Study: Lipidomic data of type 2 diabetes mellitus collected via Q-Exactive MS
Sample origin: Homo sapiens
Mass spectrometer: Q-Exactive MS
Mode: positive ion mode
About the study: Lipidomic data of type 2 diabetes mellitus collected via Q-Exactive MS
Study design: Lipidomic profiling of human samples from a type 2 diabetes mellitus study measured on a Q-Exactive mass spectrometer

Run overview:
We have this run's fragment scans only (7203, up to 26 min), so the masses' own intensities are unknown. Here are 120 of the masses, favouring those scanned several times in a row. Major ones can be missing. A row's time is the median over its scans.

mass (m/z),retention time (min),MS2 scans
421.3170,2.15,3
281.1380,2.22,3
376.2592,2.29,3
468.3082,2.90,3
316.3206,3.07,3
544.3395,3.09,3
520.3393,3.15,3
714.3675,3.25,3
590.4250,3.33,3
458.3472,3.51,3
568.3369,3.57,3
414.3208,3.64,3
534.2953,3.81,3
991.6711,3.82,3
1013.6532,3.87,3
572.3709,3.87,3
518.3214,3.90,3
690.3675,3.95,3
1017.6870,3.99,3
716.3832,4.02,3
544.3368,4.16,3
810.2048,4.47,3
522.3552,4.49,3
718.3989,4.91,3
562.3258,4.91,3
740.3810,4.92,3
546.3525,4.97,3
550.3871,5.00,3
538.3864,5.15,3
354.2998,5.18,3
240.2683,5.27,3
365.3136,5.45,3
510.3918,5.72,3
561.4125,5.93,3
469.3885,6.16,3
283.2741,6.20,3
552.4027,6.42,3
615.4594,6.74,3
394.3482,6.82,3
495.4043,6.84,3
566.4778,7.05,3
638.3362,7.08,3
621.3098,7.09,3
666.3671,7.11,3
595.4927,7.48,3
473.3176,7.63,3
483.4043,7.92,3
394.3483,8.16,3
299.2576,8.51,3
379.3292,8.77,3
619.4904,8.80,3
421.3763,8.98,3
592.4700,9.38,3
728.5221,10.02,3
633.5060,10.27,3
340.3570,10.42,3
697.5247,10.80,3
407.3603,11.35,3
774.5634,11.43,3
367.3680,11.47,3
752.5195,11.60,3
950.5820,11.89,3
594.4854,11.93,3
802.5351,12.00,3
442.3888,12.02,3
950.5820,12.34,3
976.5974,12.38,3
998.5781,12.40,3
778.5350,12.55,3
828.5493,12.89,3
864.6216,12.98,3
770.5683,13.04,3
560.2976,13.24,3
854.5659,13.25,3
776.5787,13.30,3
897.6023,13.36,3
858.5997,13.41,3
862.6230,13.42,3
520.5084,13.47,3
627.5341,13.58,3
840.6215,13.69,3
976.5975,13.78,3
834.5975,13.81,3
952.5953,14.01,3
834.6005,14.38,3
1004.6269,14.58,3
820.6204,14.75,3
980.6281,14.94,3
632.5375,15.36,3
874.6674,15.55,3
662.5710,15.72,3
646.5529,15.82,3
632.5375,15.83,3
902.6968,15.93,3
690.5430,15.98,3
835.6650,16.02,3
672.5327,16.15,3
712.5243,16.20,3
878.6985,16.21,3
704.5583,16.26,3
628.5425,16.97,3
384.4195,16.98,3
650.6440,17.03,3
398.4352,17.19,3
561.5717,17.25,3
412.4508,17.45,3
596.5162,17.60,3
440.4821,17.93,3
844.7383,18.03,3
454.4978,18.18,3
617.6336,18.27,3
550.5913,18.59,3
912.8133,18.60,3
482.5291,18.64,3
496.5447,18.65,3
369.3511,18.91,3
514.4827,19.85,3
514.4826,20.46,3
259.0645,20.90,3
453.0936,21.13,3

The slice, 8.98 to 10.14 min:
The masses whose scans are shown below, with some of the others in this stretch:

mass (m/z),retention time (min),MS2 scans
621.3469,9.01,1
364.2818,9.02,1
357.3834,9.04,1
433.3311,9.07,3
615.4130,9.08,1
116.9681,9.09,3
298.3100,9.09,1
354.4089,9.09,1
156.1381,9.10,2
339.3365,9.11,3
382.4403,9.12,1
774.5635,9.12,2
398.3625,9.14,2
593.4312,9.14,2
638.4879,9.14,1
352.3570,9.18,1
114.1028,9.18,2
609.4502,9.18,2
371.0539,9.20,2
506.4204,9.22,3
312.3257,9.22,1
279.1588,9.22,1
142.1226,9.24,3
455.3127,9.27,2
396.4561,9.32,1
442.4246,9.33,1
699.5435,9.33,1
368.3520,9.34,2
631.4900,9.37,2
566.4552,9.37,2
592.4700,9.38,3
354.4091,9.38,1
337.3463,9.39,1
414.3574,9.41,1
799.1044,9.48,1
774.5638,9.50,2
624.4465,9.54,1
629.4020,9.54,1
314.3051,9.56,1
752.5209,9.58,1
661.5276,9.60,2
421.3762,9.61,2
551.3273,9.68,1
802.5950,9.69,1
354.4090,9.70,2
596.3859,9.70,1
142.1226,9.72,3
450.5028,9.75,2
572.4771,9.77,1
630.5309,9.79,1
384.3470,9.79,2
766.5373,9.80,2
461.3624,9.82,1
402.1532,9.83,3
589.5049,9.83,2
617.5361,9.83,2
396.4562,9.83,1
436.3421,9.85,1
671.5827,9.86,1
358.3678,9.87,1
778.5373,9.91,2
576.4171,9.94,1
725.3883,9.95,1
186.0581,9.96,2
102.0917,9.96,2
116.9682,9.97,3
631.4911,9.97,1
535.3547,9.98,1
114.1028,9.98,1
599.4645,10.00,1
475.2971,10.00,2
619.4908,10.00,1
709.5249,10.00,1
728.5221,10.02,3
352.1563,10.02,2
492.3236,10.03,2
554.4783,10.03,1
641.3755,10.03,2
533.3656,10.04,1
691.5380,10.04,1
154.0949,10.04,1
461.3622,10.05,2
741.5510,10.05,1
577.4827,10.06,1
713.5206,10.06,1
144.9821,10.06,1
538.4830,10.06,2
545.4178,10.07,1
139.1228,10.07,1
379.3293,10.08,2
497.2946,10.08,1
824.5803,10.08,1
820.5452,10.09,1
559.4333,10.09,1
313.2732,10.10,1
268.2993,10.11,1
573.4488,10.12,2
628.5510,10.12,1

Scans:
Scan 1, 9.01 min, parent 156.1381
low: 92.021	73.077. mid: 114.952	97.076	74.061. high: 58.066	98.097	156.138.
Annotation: [M+H]+ of C9H17NO; best candidate, uncertain: Triacetonamine, CC1(C)CC(=O)CC(C)(C)N1. Confidence 0.66.
Peak formulas, by exact mass: 58.066: C3H8N+; 74.061: C3H8NO+; 98.097: C6H12N+; 156.138: C9H18NO+ precursor
Ranked candidates for C9H17NO [M+H]+: Triacetonamine, CC1(C)CC(=O)CC(C)(C)N1 0.66; none of these 0.34

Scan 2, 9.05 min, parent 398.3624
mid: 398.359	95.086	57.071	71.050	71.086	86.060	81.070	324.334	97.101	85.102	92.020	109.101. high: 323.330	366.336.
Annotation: Ion C24H48NO3+, likely [M+H]+ of C24H47NO3; structure open.

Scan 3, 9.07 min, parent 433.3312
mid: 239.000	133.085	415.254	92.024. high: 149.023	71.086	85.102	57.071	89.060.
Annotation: Ion C27H45O4+, likely [M+H]+ of C27H44O4; structure open. Confidence 0.90. Likely class: Benzene and substituted derivatives.
Peak formulas, by exact mass: 57.071: C4H9+; 71.086: C5H11+; 85.102: C6H13+; 149.023: C8H5O3+
Ranked candidates for C27H44O4 [M+H]+: CC(C)CCCCCCCOC(=O)c1ccccc1C(=O)OCCCCCCC(C)C 0.14; 2-O-decyl 1-O-nonyl benzene-1,2-dicarboxylate, CCCCCCCCCCOC(=O)c1ccccc1C(=O)OCCCCCCCCC 0.09; none of these 0.77

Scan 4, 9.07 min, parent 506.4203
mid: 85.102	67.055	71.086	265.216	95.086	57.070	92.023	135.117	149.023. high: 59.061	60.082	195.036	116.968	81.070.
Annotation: Best ion formula, uncertain: C31H56NO4+. The call may need more than this one scan. Much of the strong signal is not assigned to this ion.

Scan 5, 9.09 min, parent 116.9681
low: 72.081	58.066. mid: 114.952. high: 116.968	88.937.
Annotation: Likely inorganic or metal-containing ion. Confidence 0.80.

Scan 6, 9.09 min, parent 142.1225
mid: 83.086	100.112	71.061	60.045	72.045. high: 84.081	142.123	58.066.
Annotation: Ion C8H16NO+, likely [M+H]+ of C8H15NO; structure open. Confidence 0.72.
Peak formulas, by exact mass: 58.066: C3H8N+; 60.045: C2H6NO+; 72.045: C3H6NO+; 83.086: C6H11+; 84.081: C5H10N+; 100.112: C6H14N+; 142.123: C8H16NO+ precursor

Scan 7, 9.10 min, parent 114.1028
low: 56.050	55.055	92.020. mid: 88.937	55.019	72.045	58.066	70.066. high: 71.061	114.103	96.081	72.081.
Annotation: Ion C5H12N3+, likely [M+H]+ of C5H11N3; structure open. Confidence 0.73.
Peak formulas, by exact mass: 55.055: C4H7+; 56.050: C3H6N+; 58.066: C3H8N+; 70.066: C4H8N+; 71.061: C3H7N2+; 72.081: C4H10N+; 114.103: C5H12N3+ precursor

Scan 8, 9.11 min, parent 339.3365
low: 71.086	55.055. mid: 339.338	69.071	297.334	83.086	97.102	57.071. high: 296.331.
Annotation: Ion formula C21H43N2O+; adduct and structure open.

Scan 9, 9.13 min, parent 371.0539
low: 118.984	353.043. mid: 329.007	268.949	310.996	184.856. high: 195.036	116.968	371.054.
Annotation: Likely metal adduct ion. Confidence 0.78.

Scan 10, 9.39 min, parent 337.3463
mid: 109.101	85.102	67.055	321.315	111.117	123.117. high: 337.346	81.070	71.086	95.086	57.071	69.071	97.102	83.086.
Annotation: Ion formula C23H45O+; adduct and structure open. Confidence 0.94.
Peak formulas, by exact mass: 57.071: C4H9+; 67.055: C5H7+; 69.071: C5H9+; 71.086: C5H11+; 81.070: C6H9+; 83.086: C6H11+; 85.102: C6H13+; 95.086: C7H11+; 97.102: C7H13+; 109.101: C8H13+; 111.117: C8H15+; 123.117: C9H15+; 337.346: C23H45O+ precursor
Ranked candidates for C23H46O2 [M+H-H2O]+: 6-Hydroxy-4-tricosanone, CCCCCCCCCCCCCCCCCC(O)CC(=O)CCC 0.11; CCCCCCCCCCCCCCCCCCCC(=O)CCCO (in silico) 0.04; none of these 0.85

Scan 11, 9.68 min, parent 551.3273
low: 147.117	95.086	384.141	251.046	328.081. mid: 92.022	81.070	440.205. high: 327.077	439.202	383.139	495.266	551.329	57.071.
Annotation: Precursor loses C4H8 to 495.266. Small ions: 81.070 C6H9+.

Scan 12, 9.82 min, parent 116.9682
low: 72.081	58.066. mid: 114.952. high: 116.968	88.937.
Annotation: Likely inorganic or metal-containing ion. Confidence 0.80.

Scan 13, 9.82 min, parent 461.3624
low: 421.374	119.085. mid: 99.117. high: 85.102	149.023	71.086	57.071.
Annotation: Tentatively CC(C)CCCCCCCCOC(=O)c1ccccc1C(=O)OCCCCCCCC(C)C or a related isomer (C29H48O4, [M+H]+). Confidence 0.51. Likely class: Benzene and substituted derivatives.
Peak formulas, by exact mass: 57.071: C4H9+; 71.086: C5H11+; 85.102: C6H13+; 99.117: C7H15+; 119.085: C9H11+; 149.023: C8H5O3+
Ranked candidates for C29H48O4 [M+H]+: CC(C)CCCCCCCCOC(=O)c1ccccc1C(=O)OCCCCCCCC(C)C 0.16; 1-O-decyl 2-O-undecyl benzene-1,2-dicarboxylate, CCCCCCCCCCCOC(=O)c1ccccc1C(=O)OCCCCCCCCCC 0.08; CC(C)CCCCCCCCCCOC(=O)c1ccccc1C(=O)OCCCCCC(C)C 0.05; 1-O-decyl 2-O-(9-methyldecyl) benzene-1,2-dicarboxylate, CCCCCCCCCCOC(=O)c1ccccc1C(=O)OCCCCCCCCC(C)C 0.04; 2-O-(8-methylnonyl) 1-O-undecyl benzene-1,2-dicarboxylate, CCCCCCCCCCCOC(=O)c1ccccc1C(=O)OCCCCCCCC(C)C 0.03; none of these 0.64

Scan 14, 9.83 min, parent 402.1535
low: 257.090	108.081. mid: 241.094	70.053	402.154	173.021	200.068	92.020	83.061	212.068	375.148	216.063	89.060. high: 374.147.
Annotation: Small ions: 89.060 C4H9O2+, 83.061 C4H7N2+.

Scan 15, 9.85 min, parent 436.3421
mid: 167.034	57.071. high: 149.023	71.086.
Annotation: Ion C26H46NO4+, likely [M+NH4]+ of C26H42O4; structure open. Confidence 0.92.
Peak formulas, by exact mass: 57.071: C4H9+; 71.086: C5H11+; 149.023: C8H5O3+; 167.034: C8H7O4+
Ranked candidates for C26H42O4 [M+NH4]+: Dinonyl phthalate, CCCCCCCCCOC(=O)c1ccccc1C(=O)OCCCCCCCCC 0.11; Octyl decyl phthalate, CCCCCCCCCCOC(=O)c1ccccc1C(=O)OCCCCCCCC 0.05; 1-O-heptyl 2-O-undecyl benzene-1,2-dicarboxylate, CCCCCCCCCCCOC(=O)c1ccccc1C(=O)OCCCCCCC 0.04; bis(2-ethylheptyl) benzene-1,2-dicarboxylate, CCCCCC(CC)COC(=O)c1ccccc1C(=O)OCC(CC)CCCCC 0.03; none of these 0.77

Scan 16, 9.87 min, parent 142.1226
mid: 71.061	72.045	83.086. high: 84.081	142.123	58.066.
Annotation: Ion C8H16NO+, likely [M+H]+ of C8H15NO; structure open. Confidence 0.72.
Peak formulas, by exact mass: 58.066: C3H8N+; 72.045: C3H6NO+; 83.086: C6H11+; 84.081: C5H10N+; 142.123: C8H16NO+ precursor

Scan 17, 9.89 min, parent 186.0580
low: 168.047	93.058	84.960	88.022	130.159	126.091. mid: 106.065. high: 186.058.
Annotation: Best ion formula, uncertain: C8H12NO2S+. Confidence 0.62.
Peak formulas, by exact mass: 88.022: C3H6NS+; 93.058: C6H7N+•; 106.065: C7H8N+; 126.091: C7H12NO+; 186.058: C8H12NO2S+ precursor

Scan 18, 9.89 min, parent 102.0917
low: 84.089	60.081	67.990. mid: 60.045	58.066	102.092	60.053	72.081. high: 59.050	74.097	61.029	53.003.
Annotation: Best ion formula, uncertain: C5H12NO+. Confidence 0.90.
Peak formulas, by exact mass: 58.066: C3H8N+; 59.050: C3H7O+; 60.045: C2H6NO+; 60.081: C3H10N+; 72.081: C4H10N+; 74.097: C4H12N+; 102.092: C5H12NO+ precursor

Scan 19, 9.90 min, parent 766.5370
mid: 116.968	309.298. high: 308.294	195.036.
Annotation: Best ion formula, uncertain: C43H77NO8P+.

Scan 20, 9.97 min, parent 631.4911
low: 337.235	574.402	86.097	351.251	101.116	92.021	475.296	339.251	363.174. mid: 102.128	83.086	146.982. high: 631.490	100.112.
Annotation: Best ion formula, uncertain: C37H68NaO6+. Another ion of the same compound would help confirm this.

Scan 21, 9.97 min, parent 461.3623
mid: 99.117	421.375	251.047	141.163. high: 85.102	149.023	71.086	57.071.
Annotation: Tentatively CC(C)CCCCCCCCOC(=O)c1ccccc1C(=O)OCCCCCCCC(C)C or a related isomer (C29H48O4, [M+H]+). Confidence 0.51. Likely class: Benzene and substituted derivatives.
Peak formulas, by exact mass: 57.071: C4H9+; 71.086: C5H11+; 85.102: C6H13+; 99.117: C7H15+; 141.163: C10H21+; 149.023: C8H5O3+
Ranked candidates for C29H48O4 [M+H]+: CC(C)CCCCCCCCOC(=O)c1ccccc1C(=O)OCCCCCCCC(C)C 0.16; 1-O-decyl 2-O-undecyl benzene-1,2-dicarboxylate, CCCCCCCCCCCOC(=O)c1ccccc1C(=O)OCCCCCCCCCC 0.08; CC(C)CCCCCCCCCCOC(=O)c1ccccc1C(=O)OCCCCCC(C)C 0.05; 1-O-decyl 2-O-(9-methyldecyl) benzene-1,2-dicarboxylate, CCCCCCCCCCOC(=O)c1ccccc1C(=O)OCCCCCCCCC(C)C 0.04; 2-O-(8-methylnonyl) 1-O-undecyl benzene-1,2-dicarboxylate, CCCCCCCCCCCOC(=O)c1ccccc1C(=O)OCCCCCCCC(C)C 0.03; none of these 0.64

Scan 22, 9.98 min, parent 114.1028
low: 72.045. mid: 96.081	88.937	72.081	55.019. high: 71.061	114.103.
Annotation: Ion C5H12N3+, likely [M+H]+ of C5H11N3; structure open. Confidence 0.73.
Peak formulas, by exact mass: 71.061: C3H7N2+; 72.081: C4H10N+; 114.103: C5H12N3+ precursor

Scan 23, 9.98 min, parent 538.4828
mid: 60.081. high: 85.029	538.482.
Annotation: [M+H]+ of CAR 26:1, C33H63NO4 (rule-based lipid annotation).
Peak formulas, by exact mass: 60.081: C3H10N+; 85.029: C4H5O2+; 538.482: C33H64NO4+ precursor

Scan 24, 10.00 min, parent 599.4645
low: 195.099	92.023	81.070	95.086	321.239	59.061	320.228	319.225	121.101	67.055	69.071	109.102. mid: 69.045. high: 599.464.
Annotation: Small ions: 121.101 C9H13+, 95.086 C7H11+, 81.070 C6H9+, 69.045 C3H5N2+, 67.055 C5H7+, 59.061 C2H7N2+.

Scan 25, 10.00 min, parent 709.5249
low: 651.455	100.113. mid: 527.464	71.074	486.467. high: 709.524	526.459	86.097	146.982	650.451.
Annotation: Ion formula C38H75N2NaO6P+; adduct and structure open.

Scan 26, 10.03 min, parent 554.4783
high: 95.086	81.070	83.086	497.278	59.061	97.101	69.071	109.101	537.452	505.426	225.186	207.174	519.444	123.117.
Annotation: Ion C33H64NO5+, likely [M+NH4]+ of C33H60O5; structure open. Confidence 0.90.
Peak formulas, by exact mass: 69.071: C5H9+; 81.070: C6H9+; 83.086: C6H11+; 95.086: C7H11+; 97.101: C7H13+; 109.101: C8H13+; 123.117: C9H15+; 207.174: C14H23O+; 225.186: C14H25O2+; 505.426: C32H57O4+; 519.444: C33H59O4+; 537.452: C33H61O5+

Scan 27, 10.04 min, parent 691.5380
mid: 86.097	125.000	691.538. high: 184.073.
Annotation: Ion C37H76N2O7P+, likely [M+H]+ of C37H75N2O7P; structure open. Confidence 0.79.
Peak formulas, by exact mass: 86.097: C5H12N+; 125.000: C2H6O4P+; 184.073: C5H15NO4P+; 691.538: C37H76N2O7P+ precursor

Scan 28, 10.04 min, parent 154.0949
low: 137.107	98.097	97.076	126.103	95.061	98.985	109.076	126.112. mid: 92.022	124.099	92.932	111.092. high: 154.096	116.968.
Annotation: No confident match or formula.

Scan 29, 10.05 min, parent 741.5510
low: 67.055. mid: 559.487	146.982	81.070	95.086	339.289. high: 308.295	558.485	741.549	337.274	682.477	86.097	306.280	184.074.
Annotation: Small ions: 95.086 C7H11+, 86.097 C5H12N+, 81.070 C6H9+.

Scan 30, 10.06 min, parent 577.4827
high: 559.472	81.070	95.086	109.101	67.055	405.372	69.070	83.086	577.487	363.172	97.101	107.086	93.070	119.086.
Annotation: Best ion formula, uncertain: C36H65O5+. The call may need more than this one scan. Confidence 0.58.
Peak formulas, by exact mass: 67.055: C5H7+; 69.070: C5H9+; 81.070: C6H9+; 83.086: C6H11+; 93.070: C7H9+; 95.086: C7H11+; 97.101: C7H13+; 107.086: C8H11+; 109.101: C8H13+; 119.086: C9H11+; 559.472: C36H63O4+; 577.487: C36H65O5+ precursor

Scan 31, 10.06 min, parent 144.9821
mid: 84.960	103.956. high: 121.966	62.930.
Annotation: Likely inorganic or metal-containing ion. Confidence 0.80.

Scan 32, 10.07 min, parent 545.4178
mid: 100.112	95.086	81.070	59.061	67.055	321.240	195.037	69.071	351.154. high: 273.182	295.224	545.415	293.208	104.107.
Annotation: Small ions: 104.107 C5H14NO+, 100.112 C6H14N+, 95.086 C7H11+, 81.070 C6H9+, 67.055 C5H7+, 59.061 C2H7N2+.

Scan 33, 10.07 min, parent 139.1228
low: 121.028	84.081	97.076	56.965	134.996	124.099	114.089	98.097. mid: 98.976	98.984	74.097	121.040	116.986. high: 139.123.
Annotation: Best ion formula, uncertain: C8H15N2+. The call may need more than this one scan.

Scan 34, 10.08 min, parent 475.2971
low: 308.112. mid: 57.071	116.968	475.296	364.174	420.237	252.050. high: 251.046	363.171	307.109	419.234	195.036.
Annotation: Ion C28H44O4P+, likely [M+H]+ of C28H43O4P; structure open.

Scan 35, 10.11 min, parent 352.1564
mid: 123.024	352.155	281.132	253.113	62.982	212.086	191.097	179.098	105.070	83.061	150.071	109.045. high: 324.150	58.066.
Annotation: Small ions: 105.070 C8H9+, 83.061 C4H7N2+.

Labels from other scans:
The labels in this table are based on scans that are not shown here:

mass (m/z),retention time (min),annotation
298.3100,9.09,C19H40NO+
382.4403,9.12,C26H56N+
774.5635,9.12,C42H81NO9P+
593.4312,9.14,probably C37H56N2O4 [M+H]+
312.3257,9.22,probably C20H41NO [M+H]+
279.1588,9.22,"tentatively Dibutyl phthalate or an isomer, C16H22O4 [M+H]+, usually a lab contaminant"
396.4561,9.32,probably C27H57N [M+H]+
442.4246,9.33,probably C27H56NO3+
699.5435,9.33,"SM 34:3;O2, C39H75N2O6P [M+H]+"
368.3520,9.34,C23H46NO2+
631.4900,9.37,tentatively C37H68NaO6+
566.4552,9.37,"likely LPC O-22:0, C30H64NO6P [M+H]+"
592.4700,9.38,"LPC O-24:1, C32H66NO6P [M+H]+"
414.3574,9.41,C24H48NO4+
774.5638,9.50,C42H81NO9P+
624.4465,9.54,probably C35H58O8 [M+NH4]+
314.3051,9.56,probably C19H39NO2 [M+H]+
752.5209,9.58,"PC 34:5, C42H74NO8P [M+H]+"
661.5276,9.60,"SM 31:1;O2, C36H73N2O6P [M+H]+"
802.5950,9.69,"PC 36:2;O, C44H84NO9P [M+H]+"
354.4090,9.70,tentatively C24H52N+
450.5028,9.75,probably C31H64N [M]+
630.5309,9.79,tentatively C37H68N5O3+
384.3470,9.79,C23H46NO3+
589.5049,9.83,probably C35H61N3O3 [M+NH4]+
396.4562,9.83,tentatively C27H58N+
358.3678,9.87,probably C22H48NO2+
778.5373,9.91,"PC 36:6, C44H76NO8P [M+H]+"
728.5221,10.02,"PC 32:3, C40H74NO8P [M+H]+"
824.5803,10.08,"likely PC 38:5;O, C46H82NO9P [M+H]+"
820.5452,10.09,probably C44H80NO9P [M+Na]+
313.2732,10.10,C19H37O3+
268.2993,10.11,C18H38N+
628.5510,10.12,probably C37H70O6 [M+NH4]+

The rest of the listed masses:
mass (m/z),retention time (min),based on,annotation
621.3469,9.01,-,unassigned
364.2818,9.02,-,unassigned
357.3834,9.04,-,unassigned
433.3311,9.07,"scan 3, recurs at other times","probably C27H44O4 [M+H]+ (perhaps background, or a peak's tail)"
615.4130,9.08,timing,probably [M+Na]+ of the molecule that gives 593.4312 (C37H56N2O4)
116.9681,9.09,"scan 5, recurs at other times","probably an inorganic or metal-containing ion (perhaps background, or a peak's tail)"
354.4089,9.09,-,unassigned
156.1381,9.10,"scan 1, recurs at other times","tentatively Triacetonamine, C9H17NO [M+H]+, usually a lab contaminant (perhaps background, or a peak's tail)"
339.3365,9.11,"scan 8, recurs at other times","probably C21H43N2O+ (perhaps background, or a peak's tail)"
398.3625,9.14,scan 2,probably C24H47NO3 [M+H]+
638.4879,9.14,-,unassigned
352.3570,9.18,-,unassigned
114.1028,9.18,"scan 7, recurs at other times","probably C5H11N3 [M+H]+ (perhaps background, or a peak's tail)"
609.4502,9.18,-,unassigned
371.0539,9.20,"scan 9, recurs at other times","probably a metal adduct ion (perhaps background, or a peak's tail)"
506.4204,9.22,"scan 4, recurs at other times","tentatively C31H56NO4+ (the spectrum may be mixed) (perhaps background, or a peak's tail)"
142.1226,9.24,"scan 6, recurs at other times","probably C8H15NO [M+H]+ (perhaps background, or a peak's tail)"
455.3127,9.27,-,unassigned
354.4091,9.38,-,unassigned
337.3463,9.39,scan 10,C23H45O+
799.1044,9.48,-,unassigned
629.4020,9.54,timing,probably [M+Na]+ of the molecule that gives 624.4465 (C35H58O8)
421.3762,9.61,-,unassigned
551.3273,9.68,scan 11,unassigned
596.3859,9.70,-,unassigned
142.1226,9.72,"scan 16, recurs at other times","probably C8H15NO [M+H]+ (perhaps background, or a peak's tail)"
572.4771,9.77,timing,probably [M+H]+ of the molecule that gives 589.5049 (C35H61N3O3)
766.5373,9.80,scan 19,tentatively C43H77NO8P+
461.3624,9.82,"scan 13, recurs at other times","tentatively CC(C)CCCCCCCCOC(=O)c1ccccc1C(=O)OCCCCCCCC(C)C or an isomer, C29H48O4 [M+H]+, usually a lab contaminant (perhaps background, or a peak's tail)"
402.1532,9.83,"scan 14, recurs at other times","unassigned (perhaps background, or a peak's tail)"
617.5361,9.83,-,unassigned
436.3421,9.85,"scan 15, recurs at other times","probably C26H42O4 [M+NH4]+ (perhaps background, or a peak's tail)"
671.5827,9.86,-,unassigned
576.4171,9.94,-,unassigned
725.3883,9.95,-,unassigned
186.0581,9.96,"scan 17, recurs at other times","tentatively C8H12NO2S+ (perhaps background, or a peak's tail)"
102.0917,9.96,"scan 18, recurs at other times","tentatively C5H12NO+ (perhaps background, or a peak's tail)"
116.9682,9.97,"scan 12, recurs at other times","probably an inorganic or metal-containing ion (perhaps background, or a peak's tail)"
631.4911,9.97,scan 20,tentatively C37H68NaO6+
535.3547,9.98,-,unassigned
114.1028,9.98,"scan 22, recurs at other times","probably C5H11N3 [M+H]+ (perhaps background, or a peak's tail)"
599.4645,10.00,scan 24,unassigned
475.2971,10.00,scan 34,probably C28H43O4P [M+H]+
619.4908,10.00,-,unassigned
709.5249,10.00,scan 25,probably C38H75N2NaO6P+
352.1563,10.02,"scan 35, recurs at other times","unassigned (perhaps background, or a peak's tail)"
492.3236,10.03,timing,probably [M+NH4]+ of the molecule that gives 475.2971 (C28H43O4P)
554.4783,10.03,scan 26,probably C33H60O5 [M+NH4]+
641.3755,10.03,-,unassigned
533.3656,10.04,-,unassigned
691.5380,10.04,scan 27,probably C37H75N2O7P [M+H]+
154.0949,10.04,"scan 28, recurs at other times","unassigned (perhaps background, or a peak's tail)"
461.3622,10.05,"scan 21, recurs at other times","tentatively CC(C)CCCCCCCCOC(=O)c1ccccc1C(=O)OCCCCCCCC(C)C or an isomer, C29H48O4 [M+H]+, usually a lab contaminant (perhaps background, or a peak's tail)"
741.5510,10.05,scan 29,unassigned
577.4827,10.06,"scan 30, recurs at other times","tentatively C36H65O5+ (perhaps background, or a peak's tail)"
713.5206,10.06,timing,probably [M+Na]+ of the molecule that gives 691.5380 (C37H75N2O7P)
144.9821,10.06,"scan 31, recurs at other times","probably an inorganic or metal-containing ion (perhaps background, or a peak's tail)"
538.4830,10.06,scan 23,"CAR 26:1, C33H63NO4 [M+H]+"
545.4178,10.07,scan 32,unassigned
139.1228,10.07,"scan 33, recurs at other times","tentatively C8H15N2+ (perhaps background, or a peak's tail)"
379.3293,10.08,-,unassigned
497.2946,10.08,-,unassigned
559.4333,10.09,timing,probably [M+Na]+ of the molecule that gives 554.4783 (C33H60O5)
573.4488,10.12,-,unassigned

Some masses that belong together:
- At 9.14 min, 2 masses probably come from one molecule, C37H56N2O4: 593.4312 [M+H]+ and 615.4130 [M+Na]+.
- At 9.54 min, 2 masses probably come from one molecule, C35H58O8: 624.4465 [M+NH4]+ and 629.4020 [M+Na]+.
- At 9.83 min, 2 masses probably come from one molecule, C35H61N3O3: 589.5049 [M+NH4]+ and 572.4771 [M+H]+.
- At 10.00 min, 2 masses probably come from one molecule, C28H43O4P: 475.2971 [M+H]+ and 492.3236 [M+NH4]+.
- At 10.03 min, 2 masses probably come from one molecule, C33H60O5: 554.4783 [M+NH4]+ and 559.4333 [M+Na]+.
- At 10.04 min, 2 masses probably come from one molecule, C37H75N2O7P: 691.5380 [M+H]+ and 713.5206 [M+Na]+.